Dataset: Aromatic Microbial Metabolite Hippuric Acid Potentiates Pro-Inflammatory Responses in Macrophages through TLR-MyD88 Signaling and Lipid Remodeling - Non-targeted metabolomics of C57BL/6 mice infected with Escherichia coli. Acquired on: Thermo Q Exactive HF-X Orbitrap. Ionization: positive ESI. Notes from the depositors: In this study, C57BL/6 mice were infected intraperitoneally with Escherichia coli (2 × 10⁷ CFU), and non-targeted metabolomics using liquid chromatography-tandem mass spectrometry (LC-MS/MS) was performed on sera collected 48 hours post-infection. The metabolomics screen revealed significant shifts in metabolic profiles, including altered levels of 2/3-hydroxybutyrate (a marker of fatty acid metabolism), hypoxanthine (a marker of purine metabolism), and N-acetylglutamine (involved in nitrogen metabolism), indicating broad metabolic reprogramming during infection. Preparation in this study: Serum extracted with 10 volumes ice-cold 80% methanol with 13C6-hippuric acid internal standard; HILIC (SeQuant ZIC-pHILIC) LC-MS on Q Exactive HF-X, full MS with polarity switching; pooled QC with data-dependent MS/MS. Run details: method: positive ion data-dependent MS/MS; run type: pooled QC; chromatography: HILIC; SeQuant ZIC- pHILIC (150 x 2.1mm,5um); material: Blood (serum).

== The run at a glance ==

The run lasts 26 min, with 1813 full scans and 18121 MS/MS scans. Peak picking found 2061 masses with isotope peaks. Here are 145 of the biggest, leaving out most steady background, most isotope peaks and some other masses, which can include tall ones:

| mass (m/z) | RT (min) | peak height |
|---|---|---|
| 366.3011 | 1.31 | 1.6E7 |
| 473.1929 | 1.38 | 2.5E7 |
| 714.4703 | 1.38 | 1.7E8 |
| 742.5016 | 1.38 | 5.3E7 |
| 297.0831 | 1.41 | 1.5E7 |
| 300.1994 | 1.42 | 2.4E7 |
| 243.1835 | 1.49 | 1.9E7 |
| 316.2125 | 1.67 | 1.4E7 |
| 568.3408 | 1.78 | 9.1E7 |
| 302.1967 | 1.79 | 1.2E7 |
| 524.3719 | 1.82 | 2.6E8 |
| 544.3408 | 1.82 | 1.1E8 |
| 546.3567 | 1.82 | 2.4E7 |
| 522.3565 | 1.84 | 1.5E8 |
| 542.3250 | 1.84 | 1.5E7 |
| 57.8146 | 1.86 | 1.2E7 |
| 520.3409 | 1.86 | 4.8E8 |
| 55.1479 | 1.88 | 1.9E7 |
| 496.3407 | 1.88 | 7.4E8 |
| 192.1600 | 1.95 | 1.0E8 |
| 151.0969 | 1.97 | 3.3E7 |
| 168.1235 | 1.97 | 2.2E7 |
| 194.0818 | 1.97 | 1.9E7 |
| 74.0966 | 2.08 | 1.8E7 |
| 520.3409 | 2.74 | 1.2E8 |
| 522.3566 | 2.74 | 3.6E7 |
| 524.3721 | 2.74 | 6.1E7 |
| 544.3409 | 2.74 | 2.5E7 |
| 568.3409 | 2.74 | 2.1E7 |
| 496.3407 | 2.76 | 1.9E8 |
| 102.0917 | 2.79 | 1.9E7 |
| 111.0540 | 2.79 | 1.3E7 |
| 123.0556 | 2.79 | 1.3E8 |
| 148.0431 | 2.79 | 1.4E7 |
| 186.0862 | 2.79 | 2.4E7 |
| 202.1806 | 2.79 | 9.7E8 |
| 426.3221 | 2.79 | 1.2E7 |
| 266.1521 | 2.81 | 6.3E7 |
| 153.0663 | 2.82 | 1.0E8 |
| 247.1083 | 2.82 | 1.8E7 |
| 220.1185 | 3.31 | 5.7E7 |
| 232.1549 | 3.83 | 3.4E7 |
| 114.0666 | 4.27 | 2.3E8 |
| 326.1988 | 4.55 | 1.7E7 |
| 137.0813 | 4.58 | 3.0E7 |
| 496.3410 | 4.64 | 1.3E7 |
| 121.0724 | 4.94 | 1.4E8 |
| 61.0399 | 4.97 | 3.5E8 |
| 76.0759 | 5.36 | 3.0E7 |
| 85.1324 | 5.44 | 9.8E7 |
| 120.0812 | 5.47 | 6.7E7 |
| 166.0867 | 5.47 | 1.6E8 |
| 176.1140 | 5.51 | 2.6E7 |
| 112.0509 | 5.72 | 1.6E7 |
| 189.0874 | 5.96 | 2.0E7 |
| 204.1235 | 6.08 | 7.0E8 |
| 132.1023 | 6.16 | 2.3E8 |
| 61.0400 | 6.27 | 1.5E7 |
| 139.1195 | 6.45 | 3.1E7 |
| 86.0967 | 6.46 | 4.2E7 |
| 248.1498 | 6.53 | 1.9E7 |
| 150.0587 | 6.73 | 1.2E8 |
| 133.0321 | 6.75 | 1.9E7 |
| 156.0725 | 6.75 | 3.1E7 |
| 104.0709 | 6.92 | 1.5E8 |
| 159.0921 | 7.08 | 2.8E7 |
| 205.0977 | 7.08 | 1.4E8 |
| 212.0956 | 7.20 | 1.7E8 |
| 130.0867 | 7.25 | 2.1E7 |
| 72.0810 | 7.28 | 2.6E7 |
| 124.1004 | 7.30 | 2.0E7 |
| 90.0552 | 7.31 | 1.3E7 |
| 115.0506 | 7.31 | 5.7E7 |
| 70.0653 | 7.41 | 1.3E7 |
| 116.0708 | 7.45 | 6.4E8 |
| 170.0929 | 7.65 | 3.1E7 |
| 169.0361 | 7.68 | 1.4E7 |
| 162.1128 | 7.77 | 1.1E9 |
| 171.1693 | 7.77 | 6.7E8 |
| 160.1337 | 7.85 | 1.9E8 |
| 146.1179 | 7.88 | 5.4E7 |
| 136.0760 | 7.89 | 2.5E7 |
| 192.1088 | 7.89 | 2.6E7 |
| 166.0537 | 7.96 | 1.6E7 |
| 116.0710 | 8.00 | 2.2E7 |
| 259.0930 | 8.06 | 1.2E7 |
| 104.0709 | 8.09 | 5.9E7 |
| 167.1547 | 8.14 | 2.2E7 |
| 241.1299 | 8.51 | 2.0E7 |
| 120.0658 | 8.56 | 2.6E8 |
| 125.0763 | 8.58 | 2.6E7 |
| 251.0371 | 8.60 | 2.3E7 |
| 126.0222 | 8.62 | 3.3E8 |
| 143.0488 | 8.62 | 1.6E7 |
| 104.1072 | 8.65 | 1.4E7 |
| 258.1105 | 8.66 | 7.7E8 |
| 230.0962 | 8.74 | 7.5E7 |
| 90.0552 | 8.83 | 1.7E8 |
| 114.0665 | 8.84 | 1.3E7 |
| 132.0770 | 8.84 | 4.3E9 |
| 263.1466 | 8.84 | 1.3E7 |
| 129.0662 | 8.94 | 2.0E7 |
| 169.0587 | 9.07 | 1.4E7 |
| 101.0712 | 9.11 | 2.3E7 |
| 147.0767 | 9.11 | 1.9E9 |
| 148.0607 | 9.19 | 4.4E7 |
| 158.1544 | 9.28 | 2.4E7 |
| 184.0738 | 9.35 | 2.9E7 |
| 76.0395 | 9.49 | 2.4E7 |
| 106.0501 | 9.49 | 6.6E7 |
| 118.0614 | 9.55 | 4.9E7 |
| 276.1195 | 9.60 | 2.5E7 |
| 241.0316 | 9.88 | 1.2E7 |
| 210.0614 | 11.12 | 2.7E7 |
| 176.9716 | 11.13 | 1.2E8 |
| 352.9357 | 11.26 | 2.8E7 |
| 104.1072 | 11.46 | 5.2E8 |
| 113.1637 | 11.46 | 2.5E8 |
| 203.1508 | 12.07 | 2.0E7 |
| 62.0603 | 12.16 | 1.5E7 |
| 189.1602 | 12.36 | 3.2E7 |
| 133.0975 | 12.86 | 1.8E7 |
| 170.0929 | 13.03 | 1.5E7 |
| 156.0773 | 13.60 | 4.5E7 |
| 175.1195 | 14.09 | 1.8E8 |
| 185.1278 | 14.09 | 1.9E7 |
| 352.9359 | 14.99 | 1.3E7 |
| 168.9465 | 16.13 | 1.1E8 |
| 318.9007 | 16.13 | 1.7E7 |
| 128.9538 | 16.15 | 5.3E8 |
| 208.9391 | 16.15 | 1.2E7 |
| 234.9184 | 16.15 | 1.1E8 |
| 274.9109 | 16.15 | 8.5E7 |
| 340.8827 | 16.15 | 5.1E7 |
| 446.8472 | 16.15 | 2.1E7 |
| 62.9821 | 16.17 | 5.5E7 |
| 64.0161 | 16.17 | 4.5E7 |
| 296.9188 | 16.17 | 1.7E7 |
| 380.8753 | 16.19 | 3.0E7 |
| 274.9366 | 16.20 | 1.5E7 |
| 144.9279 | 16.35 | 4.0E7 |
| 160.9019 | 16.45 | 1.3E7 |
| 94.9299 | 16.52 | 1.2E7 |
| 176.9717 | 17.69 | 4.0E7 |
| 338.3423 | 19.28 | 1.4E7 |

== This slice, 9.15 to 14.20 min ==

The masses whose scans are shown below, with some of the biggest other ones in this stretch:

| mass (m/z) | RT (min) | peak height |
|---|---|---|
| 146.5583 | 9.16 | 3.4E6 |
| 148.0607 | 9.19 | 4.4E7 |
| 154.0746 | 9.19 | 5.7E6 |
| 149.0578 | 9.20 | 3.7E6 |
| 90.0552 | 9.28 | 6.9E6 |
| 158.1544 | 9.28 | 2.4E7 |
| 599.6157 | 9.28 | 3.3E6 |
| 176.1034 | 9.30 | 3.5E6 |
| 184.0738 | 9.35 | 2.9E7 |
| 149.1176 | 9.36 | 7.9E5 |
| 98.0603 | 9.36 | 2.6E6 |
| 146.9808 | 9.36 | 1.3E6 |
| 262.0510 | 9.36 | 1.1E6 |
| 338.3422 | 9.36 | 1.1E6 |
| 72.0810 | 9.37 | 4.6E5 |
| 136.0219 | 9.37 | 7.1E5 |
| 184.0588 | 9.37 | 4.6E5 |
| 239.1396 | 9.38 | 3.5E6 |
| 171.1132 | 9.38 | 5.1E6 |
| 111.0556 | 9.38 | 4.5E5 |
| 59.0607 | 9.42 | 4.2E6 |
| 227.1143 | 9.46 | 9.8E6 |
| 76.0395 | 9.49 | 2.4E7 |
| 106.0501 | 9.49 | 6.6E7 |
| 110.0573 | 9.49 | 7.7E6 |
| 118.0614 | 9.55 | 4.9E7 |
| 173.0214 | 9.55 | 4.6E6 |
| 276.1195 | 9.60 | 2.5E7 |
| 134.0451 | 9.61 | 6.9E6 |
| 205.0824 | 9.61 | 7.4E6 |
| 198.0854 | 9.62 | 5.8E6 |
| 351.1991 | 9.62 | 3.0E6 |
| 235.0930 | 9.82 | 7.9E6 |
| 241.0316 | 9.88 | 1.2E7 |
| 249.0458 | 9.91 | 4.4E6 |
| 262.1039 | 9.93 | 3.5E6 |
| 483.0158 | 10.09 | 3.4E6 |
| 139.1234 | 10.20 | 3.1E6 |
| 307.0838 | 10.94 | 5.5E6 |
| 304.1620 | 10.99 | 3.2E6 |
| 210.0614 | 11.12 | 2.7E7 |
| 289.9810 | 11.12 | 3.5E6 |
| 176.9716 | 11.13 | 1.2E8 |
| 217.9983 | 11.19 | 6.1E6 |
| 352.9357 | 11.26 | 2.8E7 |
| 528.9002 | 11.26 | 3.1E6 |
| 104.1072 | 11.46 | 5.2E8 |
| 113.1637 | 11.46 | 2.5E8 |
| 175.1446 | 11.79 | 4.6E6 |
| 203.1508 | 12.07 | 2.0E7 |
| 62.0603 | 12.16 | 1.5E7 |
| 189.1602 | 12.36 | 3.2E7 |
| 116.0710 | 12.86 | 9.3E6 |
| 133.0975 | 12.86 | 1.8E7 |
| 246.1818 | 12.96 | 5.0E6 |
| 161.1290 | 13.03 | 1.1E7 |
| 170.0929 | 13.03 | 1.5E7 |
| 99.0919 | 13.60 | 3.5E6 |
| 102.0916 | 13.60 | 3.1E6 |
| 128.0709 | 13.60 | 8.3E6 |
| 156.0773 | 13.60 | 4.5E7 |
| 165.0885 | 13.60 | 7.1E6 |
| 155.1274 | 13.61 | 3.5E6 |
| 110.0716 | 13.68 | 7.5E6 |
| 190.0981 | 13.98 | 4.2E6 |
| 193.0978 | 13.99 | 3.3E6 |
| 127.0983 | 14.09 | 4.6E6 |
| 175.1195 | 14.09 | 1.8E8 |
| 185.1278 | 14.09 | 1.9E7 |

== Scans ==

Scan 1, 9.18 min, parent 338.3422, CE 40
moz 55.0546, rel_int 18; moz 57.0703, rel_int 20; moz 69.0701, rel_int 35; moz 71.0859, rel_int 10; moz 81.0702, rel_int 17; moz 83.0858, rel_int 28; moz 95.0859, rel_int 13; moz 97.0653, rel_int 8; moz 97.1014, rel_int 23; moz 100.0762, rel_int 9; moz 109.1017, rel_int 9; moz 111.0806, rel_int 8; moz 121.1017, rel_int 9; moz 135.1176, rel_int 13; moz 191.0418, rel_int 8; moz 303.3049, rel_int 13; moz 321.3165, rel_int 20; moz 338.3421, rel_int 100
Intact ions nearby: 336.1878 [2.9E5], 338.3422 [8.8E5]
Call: FA 22:1 amide, C22H43NO, [M+H]+ (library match). The chain is known only by its carbons and double bonds.
Peak formulas, by exact mass:
338.3421 C22H44NO+ precursor
321.3165 C22H41O+
303.3049 C22H39+
135.1176 C10H15+
121.1017 C9H13+
111.0806 C7H11O+
109.1017 C8H13+
100.0762 C5H10NO+
97.1014 C7H13+
97.0653 C6H9O+
95.0859 C7H11+
83.0858 C6H11+
81.0702 C6H9+
71.0859 C5H11+
69.0701 C5H9+
57.0703 C4H9+
55.0546 C4H7+

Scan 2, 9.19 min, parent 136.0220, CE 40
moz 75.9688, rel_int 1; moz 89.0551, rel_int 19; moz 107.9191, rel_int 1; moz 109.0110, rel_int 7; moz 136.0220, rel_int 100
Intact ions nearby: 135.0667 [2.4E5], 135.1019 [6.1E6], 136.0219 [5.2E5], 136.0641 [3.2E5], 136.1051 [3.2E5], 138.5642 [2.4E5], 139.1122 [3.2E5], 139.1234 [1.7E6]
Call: Tentative composition C7H6NS+. The spectrum may be mixed.

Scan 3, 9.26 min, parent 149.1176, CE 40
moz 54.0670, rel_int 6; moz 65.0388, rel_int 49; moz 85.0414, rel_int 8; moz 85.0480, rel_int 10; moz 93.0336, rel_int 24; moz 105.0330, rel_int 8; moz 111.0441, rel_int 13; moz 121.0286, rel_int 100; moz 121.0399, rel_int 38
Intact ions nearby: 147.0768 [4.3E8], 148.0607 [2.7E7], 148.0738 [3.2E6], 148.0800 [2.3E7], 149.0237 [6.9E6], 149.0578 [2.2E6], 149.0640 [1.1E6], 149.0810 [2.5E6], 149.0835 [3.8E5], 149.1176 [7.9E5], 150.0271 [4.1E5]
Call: Tentative composition C7H17O3+. The spectrum may be mixed.

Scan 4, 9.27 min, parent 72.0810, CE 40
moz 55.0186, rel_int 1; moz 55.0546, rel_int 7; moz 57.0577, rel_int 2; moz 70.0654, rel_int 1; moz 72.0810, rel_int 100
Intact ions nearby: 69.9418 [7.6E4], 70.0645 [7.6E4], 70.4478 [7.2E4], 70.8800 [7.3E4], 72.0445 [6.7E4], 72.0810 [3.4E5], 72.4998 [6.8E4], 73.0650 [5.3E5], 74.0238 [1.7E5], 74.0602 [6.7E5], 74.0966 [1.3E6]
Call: Composition C4H10N+; not identified further. Confidence 1.00.
Peak formulas, by exact mass:
72.0810 C4H10N+ precursor
55.0546 C4H7+

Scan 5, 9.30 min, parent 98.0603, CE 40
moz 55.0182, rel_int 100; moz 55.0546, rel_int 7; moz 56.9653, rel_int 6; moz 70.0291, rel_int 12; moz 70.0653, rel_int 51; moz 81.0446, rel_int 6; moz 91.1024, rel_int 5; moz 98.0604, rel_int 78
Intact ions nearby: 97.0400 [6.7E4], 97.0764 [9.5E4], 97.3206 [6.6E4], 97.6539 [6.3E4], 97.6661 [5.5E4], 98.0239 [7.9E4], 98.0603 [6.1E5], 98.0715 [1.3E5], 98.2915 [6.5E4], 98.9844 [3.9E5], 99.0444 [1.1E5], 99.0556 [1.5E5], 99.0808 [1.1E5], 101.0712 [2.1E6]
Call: Composition C5H8NO+; not identified further. Confidence 1.00.
Peak formulas, by exact mass:
98.0604 C5H8NO+ precursor
70.0653 C4H8N+
70.0291 C3H4NO+
55.0546 C4H7+
55.0182 C3H3O+
Chance of each structure:
2-azabicyclo[2.1.1]hexan-3-one, O=C1NC2CC1C2 as [M+H]+ 4%
5-(hydroxymethyl)pyrrolidin-2-one, O=C1CCC(CO)N1 as [M+H-H2O]+ 3%
3,4-dihydro-1H-pyridin-2-one, O=C1CCC=CN1 as [M+H]+ 3%
something else 90%

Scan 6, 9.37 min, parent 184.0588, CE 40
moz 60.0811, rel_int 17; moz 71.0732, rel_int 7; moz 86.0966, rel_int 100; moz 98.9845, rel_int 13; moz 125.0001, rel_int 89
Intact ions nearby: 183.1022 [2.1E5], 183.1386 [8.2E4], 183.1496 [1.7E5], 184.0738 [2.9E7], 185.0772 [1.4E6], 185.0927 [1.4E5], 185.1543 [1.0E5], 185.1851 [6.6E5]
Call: By mass alone: 60.0811 C3H10N+. The spectrum may be mixed.

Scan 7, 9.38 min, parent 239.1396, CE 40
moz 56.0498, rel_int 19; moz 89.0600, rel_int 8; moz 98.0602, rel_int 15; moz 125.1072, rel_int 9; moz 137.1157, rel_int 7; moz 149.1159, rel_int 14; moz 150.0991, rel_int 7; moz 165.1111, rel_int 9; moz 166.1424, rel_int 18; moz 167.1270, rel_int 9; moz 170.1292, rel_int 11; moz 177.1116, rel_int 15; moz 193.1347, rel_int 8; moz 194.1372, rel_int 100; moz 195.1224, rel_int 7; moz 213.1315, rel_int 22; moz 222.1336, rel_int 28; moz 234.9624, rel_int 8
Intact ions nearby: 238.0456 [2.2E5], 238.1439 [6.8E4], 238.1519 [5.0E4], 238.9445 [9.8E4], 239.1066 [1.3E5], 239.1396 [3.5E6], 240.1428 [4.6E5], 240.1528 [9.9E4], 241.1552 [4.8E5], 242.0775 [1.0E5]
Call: Tentative composition C12H19N2O3+. The call may need more than this one scan. Much of the strong signal is not assigned to this ion.

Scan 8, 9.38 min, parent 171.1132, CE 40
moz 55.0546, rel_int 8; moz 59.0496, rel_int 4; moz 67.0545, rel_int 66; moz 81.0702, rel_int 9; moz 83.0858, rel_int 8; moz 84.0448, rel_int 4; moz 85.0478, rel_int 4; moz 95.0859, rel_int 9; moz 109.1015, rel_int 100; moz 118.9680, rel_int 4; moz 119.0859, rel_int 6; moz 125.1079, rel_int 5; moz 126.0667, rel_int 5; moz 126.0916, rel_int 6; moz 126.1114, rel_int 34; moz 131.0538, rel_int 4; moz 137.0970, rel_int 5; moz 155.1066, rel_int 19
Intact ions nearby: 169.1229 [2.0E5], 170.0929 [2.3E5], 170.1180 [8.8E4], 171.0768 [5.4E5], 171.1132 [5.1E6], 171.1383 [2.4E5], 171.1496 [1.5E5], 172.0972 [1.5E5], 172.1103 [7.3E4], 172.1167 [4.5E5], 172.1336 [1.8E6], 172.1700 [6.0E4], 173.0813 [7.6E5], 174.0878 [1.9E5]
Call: Composition C8H15N2O2+; not identified further.

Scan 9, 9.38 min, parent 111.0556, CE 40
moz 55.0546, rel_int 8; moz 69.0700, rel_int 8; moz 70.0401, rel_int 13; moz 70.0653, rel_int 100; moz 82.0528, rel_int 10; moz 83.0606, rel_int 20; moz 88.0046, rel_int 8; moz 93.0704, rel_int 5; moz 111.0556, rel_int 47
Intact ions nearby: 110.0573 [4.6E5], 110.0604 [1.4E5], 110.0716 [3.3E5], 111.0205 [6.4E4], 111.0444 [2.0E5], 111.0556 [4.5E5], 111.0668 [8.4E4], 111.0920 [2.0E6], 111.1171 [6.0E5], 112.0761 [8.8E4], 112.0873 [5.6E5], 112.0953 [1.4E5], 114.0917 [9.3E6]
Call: Likely formula C5H6N2O ([M+H]+, ion C5H7N2O+). The spectrum may be mixed.

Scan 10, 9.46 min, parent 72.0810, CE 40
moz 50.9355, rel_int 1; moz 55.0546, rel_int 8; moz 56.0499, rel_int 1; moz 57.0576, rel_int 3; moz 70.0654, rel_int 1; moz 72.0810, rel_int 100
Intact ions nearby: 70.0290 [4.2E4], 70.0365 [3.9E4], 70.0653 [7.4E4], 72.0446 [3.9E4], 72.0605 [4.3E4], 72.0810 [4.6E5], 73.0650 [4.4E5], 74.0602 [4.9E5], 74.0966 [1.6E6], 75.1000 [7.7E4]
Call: Composition C4H10N+; not identified further. Confidence 1.00.
Peak formulas, by exact mass:
72.0810 C4H10N+ precursor
56.0499 C3H6N+
55.0546 C4H7+

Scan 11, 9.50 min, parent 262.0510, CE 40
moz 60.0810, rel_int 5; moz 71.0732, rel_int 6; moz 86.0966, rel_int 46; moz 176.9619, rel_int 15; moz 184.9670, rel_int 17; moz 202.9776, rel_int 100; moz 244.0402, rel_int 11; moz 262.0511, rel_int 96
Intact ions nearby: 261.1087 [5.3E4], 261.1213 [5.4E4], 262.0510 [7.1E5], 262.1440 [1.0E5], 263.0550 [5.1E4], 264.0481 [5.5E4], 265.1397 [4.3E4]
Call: Ranked ion formulas (unconfirmed): C6H17NO6PS+ 0.30. Losses from the precursor: H2O to 244.0402, C3H9N to 202.9776.

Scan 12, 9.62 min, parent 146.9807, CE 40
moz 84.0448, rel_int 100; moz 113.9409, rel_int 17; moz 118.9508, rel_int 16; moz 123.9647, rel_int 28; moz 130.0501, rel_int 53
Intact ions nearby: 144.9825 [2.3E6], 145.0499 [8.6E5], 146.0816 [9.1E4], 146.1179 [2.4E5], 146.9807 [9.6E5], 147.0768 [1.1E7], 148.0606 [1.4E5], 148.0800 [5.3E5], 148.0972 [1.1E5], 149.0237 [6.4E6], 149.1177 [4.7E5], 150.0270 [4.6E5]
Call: Unassigned. The spectrum may be mixed.

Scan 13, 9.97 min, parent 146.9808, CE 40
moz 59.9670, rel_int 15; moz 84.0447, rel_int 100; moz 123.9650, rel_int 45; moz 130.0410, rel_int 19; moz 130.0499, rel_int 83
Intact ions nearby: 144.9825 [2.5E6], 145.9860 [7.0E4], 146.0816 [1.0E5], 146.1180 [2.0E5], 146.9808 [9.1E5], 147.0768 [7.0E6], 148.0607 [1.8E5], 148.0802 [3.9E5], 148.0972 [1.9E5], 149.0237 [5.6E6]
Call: Unknown. The spectrum may be mixed.

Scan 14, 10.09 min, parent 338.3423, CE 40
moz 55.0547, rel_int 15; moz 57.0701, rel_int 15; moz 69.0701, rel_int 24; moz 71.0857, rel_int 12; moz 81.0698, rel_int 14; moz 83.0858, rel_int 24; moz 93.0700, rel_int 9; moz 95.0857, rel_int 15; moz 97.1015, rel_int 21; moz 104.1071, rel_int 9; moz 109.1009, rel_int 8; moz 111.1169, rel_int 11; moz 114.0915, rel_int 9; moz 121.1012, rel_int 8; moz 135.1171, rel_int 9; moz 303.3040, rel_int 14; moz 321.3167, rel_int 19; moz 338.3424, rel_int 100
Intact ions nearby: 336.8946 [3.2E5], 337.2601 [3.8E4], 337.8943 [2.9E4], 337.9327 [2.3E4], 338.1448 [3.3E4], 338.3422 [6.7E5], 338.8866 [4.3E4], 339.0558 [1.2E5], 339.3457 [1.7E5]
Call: C22H43NO, seen as [M+H]+: FA 22:1 amide.
Peak formulas, by exact mass:
338.3424 C22H44NO+ precursor
321.3167 C22H41O+
135.1171 C10H15+
121.1012 C9H13+
114.0915 C6H12NO+
111.1169 C8H15+
109.1009 C8H13+
97.1015 C7H13+
95.0857 C7H11+
93.0700 C7H9+
83.0858 C6H11+
81.0698 C6H9+
71.0857 C5H11+
69.0701 C5H9+
57.0701 C4H9+
55.0547 C4H7+

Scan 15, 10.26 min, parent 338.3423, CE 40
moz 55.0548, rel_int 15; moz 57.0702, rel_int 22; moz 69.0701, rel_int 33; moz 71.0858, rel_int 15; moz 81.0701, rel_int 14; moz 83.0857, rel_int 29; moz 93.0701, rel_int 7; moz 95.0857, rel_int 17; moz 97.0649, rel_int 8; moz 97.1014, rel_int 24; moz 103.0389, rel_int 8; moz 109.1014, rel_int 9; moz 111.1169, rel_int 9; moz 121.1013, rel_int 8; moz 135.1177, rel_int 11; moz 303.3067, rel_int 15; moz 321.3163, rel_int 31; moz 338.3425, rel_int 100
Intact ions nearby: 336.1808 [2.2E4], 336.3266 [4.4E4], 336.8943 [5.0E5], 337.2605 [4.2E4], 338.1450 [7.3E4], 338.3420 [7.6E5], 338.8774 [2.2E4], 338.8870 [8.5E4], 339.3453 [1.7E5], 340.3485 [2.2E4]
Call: Likely formula C22H43NO ([M+H]+, ion C22H44NO+). Confidence 0.92.
Peak formulas, by exact mass:
338.3425 C22H44NO+ precursor
321.3163 C22H41O+
135.1177 C10H15+
121.1013 C9H13+
111.1169 C8H15+
109.1014 C8H13+
97.1014 C7H13+
97.0649 C6H9O+
95.0857 C7H11+
93.0701 C7H9+
83.0857 C6H11+
81.0701 C6H9+
71.0858 C5H11+
69.0701 C5H9+
57.0702 C4H9+
55.0548 C4H7+

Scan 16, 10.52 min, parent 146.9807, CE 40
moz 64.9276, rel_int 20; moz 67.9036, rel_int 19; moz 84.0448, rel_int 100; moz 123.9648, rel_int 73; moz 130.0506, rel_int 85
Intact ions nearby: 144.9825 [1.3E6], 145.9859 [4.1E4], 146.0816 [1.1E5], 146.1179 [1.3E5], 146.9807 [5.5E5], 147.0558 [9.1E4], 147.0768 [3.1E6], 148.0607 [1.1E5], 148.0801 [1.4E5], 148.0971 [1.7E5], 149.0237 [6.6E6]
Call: No confident match or formula. The spectrum may be mixed.

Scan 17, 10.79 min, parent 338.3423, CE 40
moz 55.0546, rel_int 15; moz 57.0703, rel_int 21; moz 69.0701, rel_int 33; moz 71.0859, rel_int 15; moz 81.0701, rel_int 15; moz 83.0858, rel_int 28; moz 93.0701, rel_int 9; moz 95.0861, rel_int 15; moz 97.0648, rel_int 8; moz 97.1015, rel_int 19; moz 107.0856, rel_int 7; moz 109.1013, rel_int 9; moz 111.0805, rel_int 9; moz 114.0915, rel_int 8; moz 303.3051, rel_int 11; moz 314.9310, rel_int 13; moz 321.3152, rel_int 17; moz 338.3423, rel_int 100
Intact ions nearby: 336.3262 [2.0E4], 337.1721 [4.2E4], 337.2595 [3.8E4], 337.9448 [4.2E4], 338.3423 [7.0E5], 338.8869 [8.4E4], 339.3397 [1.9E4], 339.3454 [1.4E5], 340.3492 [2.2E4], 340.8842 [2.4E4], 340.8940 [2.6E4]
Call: [M+H]+ of FA 22:1 amide, C22H43NO; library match, given at the level the spectrum supports.
Peak formulas, by exact mass:
338.3423 C22H44NO+ precursor
321.3152 C22H41O+
303.3051 C22H39+
114.0915 C6H12NO+
111.0805 C7H11O+
109.1013 C8H13+
107.0856 C8H11+
97.1015 C7H13+
97.0648 C6H9O+
95.0861 C7H11+
93.0701 C7H9+
83.0858 C6H11+
81.0701 C6H9+
71.0859 C5H11+
69.0701 C5H9+
57.0703 C4H9+
55.0546 C4H7+

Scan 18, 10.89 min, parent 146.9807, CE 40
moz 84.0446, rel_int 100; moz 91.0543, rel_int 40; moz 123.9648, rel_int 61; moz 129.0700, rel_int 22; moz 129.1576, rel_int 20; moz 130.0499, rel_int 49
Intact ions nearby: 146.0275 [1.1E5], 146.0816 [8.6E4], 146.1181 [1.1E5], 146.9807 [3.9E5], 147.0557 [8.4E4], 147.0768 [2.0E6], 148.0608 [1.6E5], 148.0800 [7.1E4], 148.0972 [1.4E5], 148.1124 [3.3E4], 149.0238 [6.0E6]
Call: Unassigned. The spectrum may be mixed.

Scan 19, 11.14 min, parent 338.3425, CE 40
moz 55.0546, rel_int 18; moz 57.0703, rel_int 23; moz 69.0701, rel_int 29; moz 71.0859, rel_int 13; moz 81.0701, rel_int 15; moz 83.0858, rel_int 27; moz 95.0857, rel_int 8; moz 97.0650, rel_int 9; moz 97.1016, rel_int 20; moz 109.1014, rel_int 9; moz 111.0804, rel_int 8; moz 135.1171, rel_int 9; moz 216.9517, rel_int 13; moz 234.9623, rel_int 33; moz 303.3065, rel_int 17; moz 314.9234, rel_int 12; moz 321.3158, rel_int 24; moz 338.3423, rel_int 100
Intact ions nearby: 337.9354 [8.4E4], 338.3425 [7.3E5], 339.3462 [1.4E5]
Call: Composition C22H44NO+; not identified further. Confidence 1.00.
Peak formulas, by exact mass:
338.3423 C22H44NO+ precursor
321.3158 C22H41O+
303.3065 C22H39+
135.1171 C10H15+
111.0804 C7H11O+
109.1014 C8H13+
97.1016 C7H13+
97.0650 C6H9O+
95.0857 C7H11+
83.0858 C6H11+
81.0701 C6H9+
71.0859 C5H11+
69.0701 C5H9+
57.0703 C4H9+
55.0546 C4H7+

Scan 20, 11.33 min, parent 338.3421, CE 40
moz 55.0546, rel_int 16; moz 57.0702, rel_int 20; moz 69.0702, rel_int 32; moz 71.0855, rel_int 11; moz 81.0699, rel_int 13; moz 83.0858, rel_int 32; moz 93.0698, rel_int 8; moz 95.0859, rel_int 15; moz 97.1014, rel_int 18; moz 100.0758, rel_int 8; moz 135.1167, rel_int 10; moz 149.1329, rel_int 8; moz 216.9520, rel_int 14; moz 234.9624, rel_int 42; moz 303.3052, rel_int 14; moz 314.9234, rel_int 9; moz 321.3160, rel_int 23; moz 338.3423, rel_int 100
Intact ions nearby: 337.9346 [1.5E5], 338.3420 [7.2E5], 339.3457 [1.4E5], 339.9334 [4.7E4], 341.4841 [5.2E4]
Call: Tentative composition C22H44NO+. A better scan would help confirm this. Confidence 0.86.
Peak formulas, by exact mass:
338.3423 C22H44NO+ precursor
321.3160 C22H41O+
303.3052 C22H39+
149.1329 C11H17+
135.1167 C10H15+
100.0758 C5H10NO+
97.1014 C7H13+
95.0859 C7H11+
93.0698 C7H9+
83.0858 C6H11+
81.0699 C6H9+
71.0855 C5H11+
69.0702 C5H9+
57.0702 C4H9+
55.0546 C4H7+

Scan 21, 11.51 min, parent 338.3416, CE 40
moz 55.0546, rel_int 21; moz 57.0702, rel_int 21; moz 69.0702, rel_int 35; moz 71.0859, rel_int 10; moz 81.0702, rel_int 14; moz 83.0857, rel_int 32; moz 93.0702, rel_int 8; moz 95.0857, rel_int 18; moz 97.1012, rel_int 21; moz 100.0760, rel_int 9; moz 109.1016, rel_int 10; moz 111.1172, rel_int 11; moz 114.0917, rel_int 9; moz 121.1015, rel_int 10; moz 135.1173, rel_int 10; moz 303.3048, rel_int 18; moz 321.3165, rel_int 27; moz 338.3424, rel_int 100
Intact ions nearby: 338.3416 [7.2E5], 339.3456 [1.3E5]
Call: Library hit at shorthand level: FA 22:1 amide | C22H43NO | [M+H]+.
Peak formulas, by exact mass:
338.3424 C22H44NO+ precursor
321.3165 C22H41O+
303.3048 C22H39+
135.1173 C10H15+
121.1015 C9H13+
114.0917 C6H12NO+
111.1172 C8H15+
109.1016 C8H13+
100.0760 C5H10NO+
97.1012 C7H13+
95.0857 C7H11+
93.0702 C7H9+
83.0857 C6H11+
81.0702 C6H9+
71.0859 C5H11+
69.0702 C5H9+
57.0702 C4H9+
55.0546 C4H7+

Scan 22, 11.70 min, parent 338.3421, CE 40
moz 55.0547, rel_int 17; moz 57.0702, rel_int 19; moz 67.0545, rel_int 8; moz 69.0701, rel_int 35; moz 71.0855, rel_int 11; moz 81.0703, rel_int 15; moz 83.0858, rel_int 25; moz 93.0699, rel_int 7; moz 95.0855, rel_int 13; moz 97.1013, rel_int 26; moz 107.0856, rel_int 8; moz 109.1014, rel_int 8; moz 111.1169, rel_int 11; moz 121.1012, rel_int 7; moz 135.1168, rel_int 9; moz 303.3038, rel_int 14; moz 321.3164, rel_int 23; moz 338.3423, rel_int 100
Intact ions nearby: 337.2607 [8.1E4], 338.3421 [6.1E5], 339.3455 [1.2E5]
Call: FA 22:1 amide, C22H43NO, [M+H]+ (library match). Double-bond position and branching are not determined.
Peak formulas, by exact mass:
338.3423 C22H44NO+ precursor
321.3164 C22H41O+
135.1168 C10H15+
121.1012 C9H13+
111.1169 C8H15+
109.1014 C8H13+
107.0856 C8H11+
97.1013 C7H13+
95.0855 C7H11+
93.0699 C7H9+
83.0858 C6H11+
81.0703 C6H9+
71.0855 C5H11+
69.0701 C5H9+
67.0545 C5H7+
57.0702 C4H9+
55.0547 C4H7+

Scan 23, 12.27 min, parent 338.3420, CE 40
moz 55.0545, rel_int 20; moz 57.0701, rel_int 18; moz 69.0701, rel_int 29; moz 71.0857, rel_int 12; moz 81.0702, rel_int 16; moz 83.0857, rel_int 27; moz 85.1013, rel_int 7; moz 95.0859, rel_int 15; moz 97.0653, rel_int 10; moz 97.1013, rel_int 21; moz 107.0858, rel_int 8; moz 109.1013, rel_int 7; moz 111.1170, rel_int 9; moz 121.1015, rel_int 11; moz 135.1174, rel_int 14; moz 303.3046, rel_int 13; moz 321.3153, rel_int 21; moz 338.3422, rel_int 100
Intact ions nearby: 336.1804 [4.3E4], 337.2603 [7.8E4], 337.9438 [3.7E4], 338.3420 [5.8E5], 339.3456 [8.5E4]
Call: [M+H]+ of FA 22:1 amide, C22H43NO; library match, given at the level the spectrum supports. The chain is known only by its carbons and double bonds.
Peak formulas, by exact mass:
338.3422 C22H44NO+ precursor
321.3153 C22H41O+
303.3046 C22H39+
135.1174 C10H15+
121.1015 C9H13+
111.1170 C8H15+
109.1013 C8H13+
107.0858 C8H11+
97.1013 C7H13+
97.0653 C6H9O+
95.0859 C7H11+
85.1013 C6H13+
83.0857 C6H11+
81.0702 C6H9+
71.0857 C5H11+
69.0701 C5H9+
57.0701 C4H9+
55.0545 C4H7+

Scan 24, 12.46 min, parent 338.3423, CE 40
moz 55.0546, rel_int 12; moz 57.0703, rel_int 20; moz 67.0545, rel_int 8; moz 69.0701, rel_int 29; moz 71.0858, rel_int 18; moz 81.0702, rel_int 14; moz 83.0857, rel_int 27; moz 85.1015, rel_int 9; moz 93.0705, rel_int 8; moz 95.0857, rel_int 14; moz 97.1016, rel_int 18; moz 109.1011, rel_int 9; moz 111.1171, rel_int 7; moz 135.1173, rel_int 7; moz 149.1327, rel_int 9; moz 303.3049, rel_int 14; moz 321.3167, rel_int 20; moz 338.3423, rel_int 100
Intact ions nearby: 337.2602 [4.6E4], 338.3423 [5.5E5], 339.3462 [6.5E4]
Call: [M+H]+ of FA 22:1 amide, C22H43NO; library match, given at the level the spectrum supports. The chain is known only by its carbons and double bonds.
Peak formulas, by exact mass:
338.3423 C22H44NO+ precursor
321.3167 C22H41O+
303.3049 C22H39+
149.1327 C11H17+
135.1173 C10H15+
111.1171 C8H15+
109.1011 C8H13+
97.1016 C7H13+
95.0857 C7H11+
93.0705 C7H9+
85.1015 C6H13+
83.0857 C6H11+
81.0702 C6H9+
71.0858 C5H11+
69.0701 C5H9+
67.0545 C5H7+
57.0703 C4H9+
55.0546 C4H7+

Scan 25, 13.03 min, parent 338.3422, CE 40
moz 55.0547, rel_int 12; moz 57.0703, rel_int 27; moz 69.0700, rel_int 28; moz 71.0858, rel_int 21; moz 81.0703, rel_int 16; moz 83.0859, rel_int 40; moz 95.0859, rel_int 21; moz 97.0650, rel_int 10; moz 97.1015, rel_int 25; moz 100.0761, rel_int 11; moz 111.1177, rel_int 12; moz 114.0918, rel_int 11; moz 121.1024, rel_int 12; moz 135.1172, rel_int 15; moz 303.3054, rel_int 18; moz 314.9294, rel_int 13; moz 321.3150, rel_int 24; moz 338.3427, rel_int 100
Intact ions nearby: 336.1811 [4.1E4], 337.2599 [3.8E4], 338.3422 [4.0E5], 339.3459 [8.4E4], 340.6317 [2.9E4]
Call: Likely the lipid FA 22:1 amide (C22H43NO, [M+H]+). Confidence 0.83.
Peak formulas, by exact mass:
338.3427 C22H44NO+ precursor
321.3150 C22H41O+
303.3054 C22H39+
135.1172 C10H15+
121.1024 C9H13+
114.0918 C6H12NO+
111.1177 C8H15+
100.0761 C5H10NO+
97.1015 C7H13+
97.0650 C6H9O+
95.0859 C7H11+
83.0859 C6H11+
81.0703 C6H9+
71.0858 C5H11+
69.0700 C5H9+
57.0703 C4H9+
55.0547 C4H7+

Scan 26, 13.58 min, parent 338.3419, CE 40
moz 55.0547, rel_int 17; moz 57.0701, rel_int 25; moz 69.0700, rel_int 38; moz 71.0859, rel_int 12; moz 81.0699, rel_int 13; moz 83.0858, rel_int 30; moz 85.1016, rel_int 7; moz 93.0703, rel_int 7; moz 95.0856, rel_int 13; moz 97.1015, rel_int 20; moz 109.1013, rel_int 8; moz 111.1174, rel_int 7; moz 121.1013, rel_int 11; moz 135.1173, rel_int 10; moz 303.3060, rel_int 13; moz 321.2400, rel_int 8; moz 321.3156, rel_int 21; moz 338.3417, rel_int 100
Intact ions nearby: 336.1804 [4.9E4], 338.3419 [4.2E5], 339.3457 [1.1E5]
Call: [M+H]+ of C22H43NO. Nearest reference: FA 22:1 amide; the fit is partial.
Peak formulas, by exact mass:
338.3417 C22H44NO+ precursor
321.3156 C22H41O+
303.3060 C22H39+
135.1173 C10H15+
121.1013 C9H13+
111.1174 C8H15+
109.1013 C8H13+
97.1015 C7H13+
95.0856 C7H11+
93.0703 C7H9+
83.0858 C6H11+
81.0699 C6H9+
71.0859 C5H11+
69.0700 C5H9+
57.0701 C4H9+
55.0547 C4H7+

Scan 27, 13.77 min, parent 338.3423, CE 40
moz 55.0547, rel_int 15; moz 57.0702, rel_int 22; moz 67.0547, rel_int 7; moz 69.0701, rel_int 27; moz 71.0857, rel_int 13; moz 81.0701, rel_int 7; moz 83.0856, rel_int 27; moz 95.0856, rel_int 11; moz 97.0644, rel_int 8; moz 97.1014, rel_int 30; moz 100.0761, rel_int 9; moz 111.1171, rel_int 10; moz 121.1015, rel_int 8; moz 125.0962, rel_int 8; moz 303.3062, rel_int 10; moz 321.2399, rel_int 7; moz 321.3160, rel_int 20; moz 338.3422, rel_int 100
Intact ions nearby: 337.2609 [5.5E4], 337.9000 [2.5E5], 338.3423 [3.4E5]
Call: [M+H]+ of C22H43NO. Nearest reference: FA 22:1 amide; the fit is partial.
Peak formulas, by exact mass:
338.3422 C22H44NO+ precursor
321.3160 C22H41O+
303.3062 C22H39+
125.0962 C8H13O+
121.1015 C9H13+
111.1171 C8H15+
100.0761 C5H10NO+
97.1014 C7H13+
95.0856 C7H11+
83.0856 C6H11+
81.0701 C6H9+
71.0857 C5H11+
69.0701 C5H9+
67.0547 C5H7+
57.0702 C4H9+
55.0547 C4H7+

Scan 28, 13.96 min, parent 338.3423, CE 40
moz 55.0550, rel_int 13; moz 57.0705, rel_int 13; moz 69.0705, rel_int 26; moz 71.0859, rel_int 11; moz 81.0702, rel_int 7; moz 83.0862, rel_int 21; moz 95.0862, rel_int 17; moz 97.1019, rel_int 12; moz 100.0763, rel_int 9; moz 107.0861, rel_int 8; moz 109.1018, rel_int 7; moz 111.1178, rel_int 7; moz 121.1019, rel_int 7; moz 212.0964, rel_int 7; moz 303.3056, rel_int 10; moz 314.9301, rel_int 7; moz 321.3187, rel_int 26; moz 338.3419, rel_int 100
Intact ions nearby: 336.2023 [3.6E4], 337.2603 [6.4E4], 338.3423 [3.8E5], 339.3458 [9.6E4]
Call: Tentatively the lipid FA 22:1 amide (C22H43NO, [M+H]+). A better scan would help confirm this. Confidence 0.54.
Peak formulas, by exact mass:
338.3419 C22H44NO+ precursor
303.3056 C22H39+
121.1019 C9H13+
111.1178 C8H15+
109.1018 C8H13+
107.0861 C8H11+
100.0763 C5H10NO+
97.1019 C7H13+
95.0862 C7H11+
83.0862 C6H11+
81.0702 C6H9+
71.0859 C5H11+
69.0705 C5H9+
57.0705 C4H9+
55.0550 C4H7+

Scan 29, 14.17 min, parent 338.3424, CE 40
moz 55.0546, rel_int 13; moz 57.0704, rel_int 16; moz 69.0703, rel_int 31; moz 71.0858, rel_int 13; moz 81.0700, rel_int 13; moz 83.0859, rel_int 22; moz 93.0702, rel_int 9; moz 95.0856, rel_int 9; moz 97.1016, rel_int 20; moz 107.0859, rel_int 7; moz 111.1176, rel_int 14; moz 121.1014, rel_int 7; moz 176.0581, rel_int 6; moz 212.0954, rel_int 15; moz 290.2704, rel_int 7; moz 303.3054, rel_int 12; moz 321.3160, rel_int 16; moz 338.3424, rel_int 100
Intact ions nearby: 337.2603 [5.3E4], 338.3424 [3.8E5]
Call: Composition C22H44NO+; not identified further. Confidence 1.00.
Peak formulas, by exact mass:
338.3424 C22H44NO+ precursor
321.3160 C22H41O+
303.3054 C22H39+
121.1014 C9H13+
111.1176 C8H15+
107.0859 C8H11+
97.1016 C7H13+
95.0856 C7H11+
93.0702 C7H9+
83.0859 C6H11+
81.0700 C6H9+
71.0858 C5H11+
69.0703 C5H9+
57.0704 C4H9+
55.0546 C4H7+

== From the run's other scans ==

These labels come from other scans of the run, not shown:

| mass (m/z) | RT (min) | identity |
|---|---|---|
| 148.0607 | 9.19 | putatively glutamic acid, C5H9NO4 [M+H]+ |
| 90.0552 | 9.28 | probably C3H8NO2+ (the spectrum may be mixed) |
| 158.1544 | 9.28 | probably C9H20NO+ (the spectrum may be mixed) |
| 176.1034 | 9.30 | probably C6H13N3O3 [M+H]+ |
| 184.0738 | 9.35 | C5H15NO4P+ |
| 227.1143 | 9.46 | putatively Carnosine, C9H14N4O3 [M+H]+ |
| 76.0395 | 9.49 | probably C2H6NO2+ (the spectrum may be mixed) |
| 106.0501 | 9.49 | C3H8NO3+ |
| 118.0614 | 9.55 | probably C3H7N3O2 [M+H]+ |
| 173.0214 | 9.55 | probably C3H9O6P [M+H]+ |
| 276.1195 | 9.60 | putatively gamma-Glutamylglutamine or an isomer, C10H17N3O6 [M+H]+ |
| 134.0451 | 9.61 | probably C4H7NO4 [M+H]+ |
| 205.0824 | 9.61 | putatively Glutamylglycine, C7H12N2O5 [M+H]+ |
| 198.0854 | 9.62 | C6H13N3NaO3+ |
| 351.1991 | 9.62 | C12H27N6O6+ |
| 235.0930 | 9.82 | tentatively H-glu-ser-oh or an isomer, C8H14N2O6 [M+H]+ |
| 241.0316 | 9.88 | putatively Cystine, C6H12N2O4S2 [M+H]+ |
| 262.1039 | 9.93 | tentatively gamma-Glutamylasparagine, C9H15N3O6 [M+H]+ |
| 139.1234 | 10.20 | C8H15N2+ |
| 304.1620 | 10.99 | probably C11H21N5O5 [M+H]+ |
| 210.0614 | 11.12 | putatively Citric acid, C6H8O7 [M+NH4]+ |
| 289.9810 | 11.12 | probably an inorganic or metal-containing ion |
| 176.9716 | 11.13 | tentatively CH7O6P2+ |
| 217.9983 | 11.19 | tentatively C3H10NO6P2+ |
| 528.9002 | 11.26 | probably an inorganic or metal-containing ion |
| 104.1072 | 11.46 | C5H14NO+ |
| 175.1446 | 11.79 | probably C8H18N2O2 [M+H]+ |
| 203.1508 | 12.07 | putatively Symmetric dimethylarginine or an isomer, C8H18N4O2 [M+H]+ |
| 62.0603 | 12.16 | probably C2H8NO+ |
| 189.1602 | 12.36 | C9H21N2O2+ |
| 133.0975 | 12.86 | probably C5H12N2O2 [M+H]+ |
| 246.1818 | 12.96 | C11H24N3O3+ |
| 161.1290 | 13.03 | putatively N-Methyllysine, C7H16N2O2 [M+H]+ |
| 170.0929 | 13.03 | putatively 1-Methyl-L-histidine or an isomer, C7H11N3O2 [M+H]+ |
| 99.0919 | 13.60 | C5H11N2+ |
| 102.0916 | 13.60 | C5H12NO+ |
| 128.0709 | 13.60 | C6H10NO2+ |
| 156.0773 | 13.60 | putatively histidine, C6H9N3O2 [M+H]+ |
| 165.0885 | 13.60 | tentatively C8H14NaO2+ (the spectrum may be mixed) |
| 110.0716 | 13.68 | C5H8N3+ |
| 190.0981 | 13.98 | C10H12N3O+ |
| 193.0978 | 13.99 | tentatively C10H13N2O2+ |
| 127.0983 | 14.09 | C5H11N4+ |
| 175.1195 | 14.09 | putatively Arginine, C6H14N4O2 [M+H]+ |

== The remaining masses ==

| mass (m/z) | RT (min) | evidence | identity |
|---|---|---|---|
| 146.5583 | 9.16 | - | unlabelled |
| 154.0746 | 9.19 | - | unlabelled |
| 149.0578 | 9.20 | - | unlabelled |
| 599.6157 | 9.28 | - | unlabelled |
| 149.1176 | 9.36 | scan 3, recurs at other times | tentatively C7H17O3+ (the spectrum may be mixed) (perhaps background, or a peak's tail) |
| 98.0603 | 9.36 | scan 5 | C5H8NO+ |
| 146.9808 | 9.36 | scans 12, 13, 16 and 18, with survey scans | probably an isotope peak of 144.9826 |
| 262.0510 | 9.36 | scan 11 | unlabelled |
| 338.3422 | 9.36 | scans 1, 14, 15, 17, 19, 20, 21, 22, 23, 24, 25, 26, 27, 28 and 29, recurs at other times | putatively FA 22:1 amide, C22H43NO [M+H]+, usually a lab contaminant (perhaps background, or a peak's tail) |
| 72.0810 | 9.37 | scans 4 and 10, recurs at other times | C4H10N+ (perhaps background, or a peak's tail) |
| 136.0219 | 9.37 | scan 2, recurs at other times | tentatively C7H6NS+ (the spectrum may be mixed) (perhaps background, or a peak's tail) |
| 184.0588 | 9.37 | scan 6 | unlabelled |
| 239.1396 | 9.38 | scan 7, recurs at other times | tentatively C12H19N2O3+ (the spectrum may be mixed) (perhaps background, or a peak's tail) |
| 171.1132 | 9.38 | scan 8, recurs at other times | probably C8H15N2O2+ (perhaps background, or a peak's tail) |
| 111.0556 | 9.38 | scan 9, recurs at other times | probably C5H6N2O [M+H]+ (the spectrum may be mixed) (perhaps background, or a peak's tail) |
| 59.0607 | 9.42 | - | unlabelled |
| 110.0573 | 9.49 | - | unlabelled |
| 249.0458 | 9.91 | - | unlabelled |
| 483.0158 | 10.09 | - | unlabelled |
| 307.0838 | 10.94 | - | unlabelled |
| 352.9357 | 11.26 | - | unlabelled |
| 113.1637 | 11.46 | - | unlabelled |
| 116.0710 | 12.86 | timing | probably [M+H-NH3]+ of the molecule that gives 133.0975 (C5H12N2O2) |
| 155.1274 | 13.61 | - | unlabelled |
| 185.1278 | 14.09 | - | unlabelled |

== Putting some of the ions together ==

- At 12.86 min, 2 masses probably come from one molecule, C5H12N2O2: 133.0975 [M+H]+ and 116.0710 [M+H-NH3]+.